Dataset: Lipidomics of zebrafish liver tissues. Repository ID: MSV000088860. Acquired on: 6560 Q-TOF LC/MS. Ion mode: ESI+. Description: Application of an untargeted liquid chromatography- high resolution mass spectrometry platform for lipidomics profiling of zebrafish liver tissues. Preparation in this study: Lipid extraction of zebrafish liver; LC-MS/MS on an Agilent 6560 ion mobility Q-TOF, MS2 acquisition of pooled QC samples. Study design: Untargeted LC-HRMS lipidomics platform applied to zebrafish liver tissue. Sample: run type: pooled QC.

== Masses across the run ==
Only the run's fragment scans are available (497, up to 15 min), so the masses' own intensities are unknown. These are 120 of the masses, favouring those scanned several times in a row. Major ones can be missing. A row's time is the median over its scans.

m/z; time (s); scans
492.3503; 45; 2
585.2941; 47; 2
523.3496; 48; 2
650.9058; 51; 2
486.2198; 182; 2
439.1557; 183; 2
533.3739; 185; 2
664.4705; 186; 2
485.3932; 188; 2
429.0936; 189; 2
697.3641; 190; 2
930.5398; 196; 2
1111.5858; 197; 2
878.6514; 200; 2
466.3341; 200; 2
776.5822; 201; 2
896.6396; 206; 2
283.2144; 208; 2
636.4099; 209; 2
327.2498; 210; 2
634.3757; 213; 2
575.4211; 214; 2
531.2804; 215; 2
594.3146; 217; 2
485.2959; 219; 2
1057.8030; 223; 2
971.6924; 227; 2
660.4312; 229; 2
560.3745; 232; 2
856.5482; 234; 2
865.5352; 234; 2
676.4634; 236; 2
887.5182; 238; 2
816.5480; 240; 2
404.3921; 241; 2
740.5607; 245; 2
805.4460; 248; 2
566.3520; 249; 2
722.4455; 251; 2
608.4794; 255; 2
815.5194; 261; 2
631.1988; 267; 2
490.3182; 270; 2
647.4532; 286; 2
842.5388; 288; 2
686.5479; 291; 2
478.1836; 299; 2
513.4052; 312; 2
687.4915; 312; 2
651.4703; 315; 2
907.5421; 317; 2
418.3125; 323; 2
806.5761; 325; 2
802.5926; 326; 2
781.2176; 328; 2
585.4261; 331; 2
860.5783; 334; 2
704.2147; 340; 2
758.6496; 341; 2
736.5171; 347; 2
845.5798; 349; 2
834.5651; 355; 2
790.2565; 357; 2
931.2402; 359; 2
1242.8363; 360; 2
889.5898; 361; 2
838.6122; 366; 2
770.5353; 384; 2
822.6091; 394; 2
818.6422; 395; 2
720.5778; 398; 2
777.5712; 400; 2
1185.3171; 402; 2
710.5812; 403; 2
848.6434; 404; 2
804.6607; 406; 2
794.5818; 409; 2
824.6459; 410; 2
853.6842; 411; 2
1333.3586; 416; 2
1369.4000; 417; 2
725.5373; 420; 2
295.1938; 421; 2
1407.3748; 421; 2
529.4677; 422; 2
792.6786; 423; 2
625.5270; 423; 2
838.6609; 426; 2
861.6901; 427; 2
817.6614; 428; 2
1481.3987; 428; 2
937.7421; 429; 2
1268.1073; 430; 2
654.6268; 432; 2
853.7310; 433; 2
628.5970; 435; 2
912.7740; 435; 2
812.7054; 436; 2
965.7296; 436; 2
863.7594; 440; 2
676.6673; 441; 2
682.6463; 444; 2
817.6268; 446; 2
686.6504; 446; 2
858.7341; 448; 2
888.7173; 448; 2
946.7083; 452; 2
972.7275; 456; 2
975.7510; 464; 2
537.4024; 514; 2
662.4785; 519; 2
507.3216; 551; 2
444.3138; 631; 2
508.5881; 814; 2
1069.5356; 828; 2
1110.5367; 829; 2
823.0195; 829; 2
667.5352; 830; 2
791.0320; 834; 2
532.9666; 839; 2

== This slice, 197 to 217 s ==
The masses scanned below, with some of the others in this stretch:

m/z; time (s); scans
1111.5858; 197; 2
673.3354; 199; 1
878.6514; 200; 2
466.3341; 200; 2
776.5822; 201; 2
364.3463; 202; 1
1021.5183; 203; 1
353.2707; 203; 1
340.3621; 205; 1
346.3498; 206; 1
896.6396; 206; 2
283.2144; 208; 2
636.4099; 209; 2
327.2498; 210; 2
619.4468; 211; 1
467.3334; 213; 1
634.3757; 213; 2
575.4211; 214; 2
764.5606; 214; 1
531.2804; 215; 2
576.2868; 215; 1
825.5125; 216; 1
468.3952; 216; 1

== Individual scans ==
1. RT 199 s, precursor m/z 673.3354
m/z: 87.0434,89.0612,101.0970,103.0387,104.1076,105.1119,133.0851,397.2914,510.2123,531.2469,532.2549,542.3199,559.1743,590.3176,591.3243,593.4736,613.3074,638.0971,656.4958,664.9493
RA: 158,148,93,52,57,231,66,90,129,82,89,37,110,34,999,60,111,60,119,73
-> Precursor loses C2H4O2 to 613.3074. Fragments with one fitting formula: 104.1076 C5H14NO+, 103.0387 C4H7O3+, 101.0970 C6H13O+, 87.0434 C4H7O2+. No formula scored well. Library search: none.

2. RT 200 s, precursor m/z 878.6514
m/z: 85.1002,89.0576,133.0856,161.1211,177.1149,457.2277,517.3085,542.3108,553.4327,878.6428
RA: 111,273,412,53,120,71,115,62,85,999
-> Tentative composition C43H92NO16+. A better scan would help confirm this. Estimated probability 0.73.
Peak assignments: m/z 85.1002 C6H13+; m/z 133.0856 C6H13O3+; m/z 177.1149 C11H15NO+•; m/z 457.2277 C19H37O12+; m/z 553.4327 C29H61O9+; m/z 878.6428 C43H92NO16+ (precursor)

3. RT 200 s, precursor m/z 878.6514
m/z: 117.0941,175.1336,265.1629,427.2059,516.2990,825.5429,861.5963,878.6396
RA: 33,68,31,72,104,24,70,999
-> Tentative composition C43H92NO16+. A better scan would help confirm this.

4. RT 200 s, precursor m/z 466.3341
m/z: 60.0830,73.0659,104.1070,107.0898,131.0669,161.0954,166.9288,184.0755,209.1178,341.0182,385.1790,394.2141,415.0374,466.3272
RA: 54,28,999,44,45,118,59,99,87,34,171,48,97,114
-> A weak lead: LPC O-15:1, C23H48NO6P, [M+H]+. A better scan would help confirm this. Estimated probability 0.59.
Peak assignments: m/z 104.1070 C5H14NO+; m/z 161.0954 C11H13O+; m/z 209.1178 C12H17O3+; m/z 466.3272 C23H49NO6P+ (precursor)

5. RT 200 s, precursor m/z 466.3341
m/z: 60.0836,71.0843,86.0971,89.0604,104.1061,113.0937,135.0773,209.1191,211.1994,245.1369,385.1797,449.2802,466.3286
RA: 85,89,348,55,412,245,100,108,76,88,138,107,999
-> Likely the lipid LPC O-15:1 (C23H48NO6P, [M+H]+).

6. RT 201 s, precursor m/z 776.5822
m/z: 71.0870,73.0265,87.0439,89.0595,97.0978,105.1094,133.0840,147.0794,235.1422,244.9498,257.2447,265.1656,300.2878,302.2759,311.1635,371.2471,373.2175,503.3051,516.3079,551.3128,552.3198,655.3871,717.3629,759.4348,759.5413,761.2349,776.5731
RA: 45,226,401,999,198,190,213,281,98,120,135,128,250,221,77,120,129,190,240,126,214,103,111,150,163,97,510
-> Tentative composition C38H82NO14+. A better scan would help confirm this. Estimated probability 0.73.
Peak assignments: m/z 87.0439 C4H7O2+; m/z 89.0595 C4H9O2+; m/z 147.0794 C10H11O+; m/z 265.1656 C12H25O6+; m/z 300.2878 C18H38NO2+; m/z 311.1635 C20H23O3+; m/z 371.2471 C23H33NO3+•; m/z 373.2175 C26H29O2+; m/z 503.3051 C22H47O12+; m/z 759.5413 C38H79O14+ loss of NH3; m/z 776.5731 C38H82NO14+ (precursor)

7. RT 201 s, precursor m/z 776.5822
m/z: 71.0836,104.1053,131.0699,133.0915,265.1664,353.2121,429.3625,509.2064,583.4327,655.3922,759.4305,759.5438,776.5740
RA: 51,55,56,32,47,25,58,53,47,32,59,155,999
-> Tentative composition C38H82NO14+. A better scan would help confirm this.

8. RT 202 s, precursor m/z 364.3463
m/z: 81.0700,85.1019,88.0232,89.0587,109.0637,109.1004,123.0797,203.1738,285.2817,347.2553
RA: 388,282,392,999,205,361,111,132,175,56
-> Fragments with one fitting formula: 109.1004 C8H13+, 89.0587 C4H9O2+, 85.1019 C6H13+, 81.0700 C6H9+. Possible markers: 89.0587 (polyethylene glycol unit). No formula scored well. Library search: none.

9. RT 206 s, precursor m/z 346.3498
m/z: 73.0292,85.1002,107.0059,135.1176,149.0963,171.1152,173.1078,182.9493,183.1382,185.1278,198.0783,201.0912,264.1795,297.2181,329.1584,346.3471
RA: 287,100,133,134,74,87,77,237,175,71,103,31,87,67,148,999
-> Fragments with one fitting formula: 135.1176 C10H15+, 85.1002 C6H13+, 73.0292 C3H5O2+. No formula scored well. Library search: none.

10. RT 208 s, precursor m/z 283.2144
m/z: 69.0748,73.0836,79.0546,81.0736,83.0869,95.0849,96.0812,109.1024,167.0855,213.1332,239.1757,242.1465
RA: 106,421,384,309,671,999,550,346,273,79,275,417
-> Fragments with one fitting formula: 96.0812 C6H10N+, 95.0849 C7H11+, 79.0546 C6H7+. No formula scored well. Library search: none.

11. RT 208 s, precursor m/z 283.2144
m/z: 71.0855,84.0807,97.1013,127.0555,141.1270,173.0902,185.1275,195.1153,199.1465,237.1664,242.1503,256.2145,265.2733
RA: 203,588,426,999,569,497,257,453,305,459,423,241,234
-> Fragments with one fitting formula: 97.1013 C7H13+, 84.0807 C5H10N+, 71.0855 C5H11+. Possible markers: 84.0807 (lysine or pipecolate immonium). No formula scored well. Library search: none.

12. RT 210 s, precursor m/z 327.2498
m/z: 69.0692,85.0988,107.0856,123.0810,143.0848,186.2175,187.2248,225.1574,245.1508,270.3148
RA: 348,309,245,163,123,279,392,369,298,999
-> Fragments with one fitting formula: 123.0810 C8H11O+, 107.0856 C8H11+, 69.0692 C5H9+. No formula scored well. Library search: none.

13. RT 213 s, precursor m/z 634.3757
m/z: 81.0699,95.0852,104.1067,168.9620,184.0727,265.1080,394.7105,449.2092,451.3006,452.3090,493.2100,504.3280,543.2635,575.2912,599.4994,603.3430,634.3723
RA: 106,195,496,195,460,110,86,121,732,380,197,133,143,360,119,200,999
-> Fragments with one fitting formula: 104.1067 C5H14NO+, 95.0852 C7H11+, 81.0699 C6H9+. Possible markers: 104.1067 (choline). No formula scored well. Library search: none.

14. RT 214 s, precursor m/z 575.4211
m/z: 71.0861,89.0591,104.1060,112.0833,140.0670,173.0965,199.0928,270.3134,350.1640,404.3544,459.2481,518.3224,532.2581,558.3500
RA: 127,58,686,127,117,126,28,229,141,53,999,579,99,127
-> Fragments with one fitting formula: 104.1060 C5H14NO+, 89.0591 C4H9O2+, 71.0861 C5H11+. Possible markers: 104.1060 (choline). No formula scored well. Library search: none.

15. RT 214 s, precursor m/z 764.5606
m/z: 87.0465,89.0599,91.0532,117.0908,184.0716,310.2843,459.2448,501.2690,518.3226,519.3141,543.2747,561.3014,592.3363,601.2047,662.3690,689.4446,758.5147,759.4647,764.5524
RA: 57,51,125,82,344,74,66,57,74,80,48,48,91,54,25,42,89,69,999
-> ether phosphatidylcholine; PC O-36:6; C44H78NO7P; [M+H]+.
Peak assignments: m/z 91.0532 C7H7+; m/z 117.0908 C6H13O2+; m/z 518.3226 C26H49NO7P+; m/z 764.5524 C44H79NO7P+ (precursor)

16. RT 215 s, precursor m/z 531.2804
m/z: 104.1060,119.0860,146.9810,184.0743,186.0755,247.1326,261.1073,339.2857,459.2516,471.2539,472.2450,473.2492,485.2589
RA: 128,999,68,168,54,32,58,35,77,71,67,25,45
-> Fragments with one fitting formula: 119.0860 C9H11+, 104.1060 C5H14NO+. No formula scored well. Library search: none.

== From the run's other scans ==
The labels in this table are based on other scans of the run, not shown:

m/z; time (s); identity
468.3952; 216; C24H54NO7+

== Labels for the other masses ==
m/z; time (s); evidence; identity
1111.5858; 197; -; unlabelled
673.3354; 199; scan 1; unlabelled
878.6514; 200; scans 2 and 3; tentatively C43H92NO16+
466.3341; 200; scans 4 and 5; likely LPC O-15:1, C23H48NO6P [M+H]+
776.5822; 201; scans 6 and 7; tentatively C38H82NO14+
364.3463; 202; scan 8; unlabelled
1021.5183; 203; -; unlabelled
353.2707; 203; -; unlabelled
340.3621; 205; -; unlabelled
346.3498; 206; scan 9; unlabelled
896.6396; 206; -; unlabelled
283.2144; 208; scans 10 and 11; unlabelled
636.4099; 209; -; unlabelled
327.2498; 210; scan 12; unlabelled
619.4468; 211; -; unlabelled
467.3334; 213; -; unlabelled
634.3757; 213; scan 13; unlabelled
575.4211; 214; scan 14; unlabelled
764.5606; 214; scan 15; PC O-36:6, C44H78NO7P [M+H]+
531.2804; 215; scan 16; unlabelled
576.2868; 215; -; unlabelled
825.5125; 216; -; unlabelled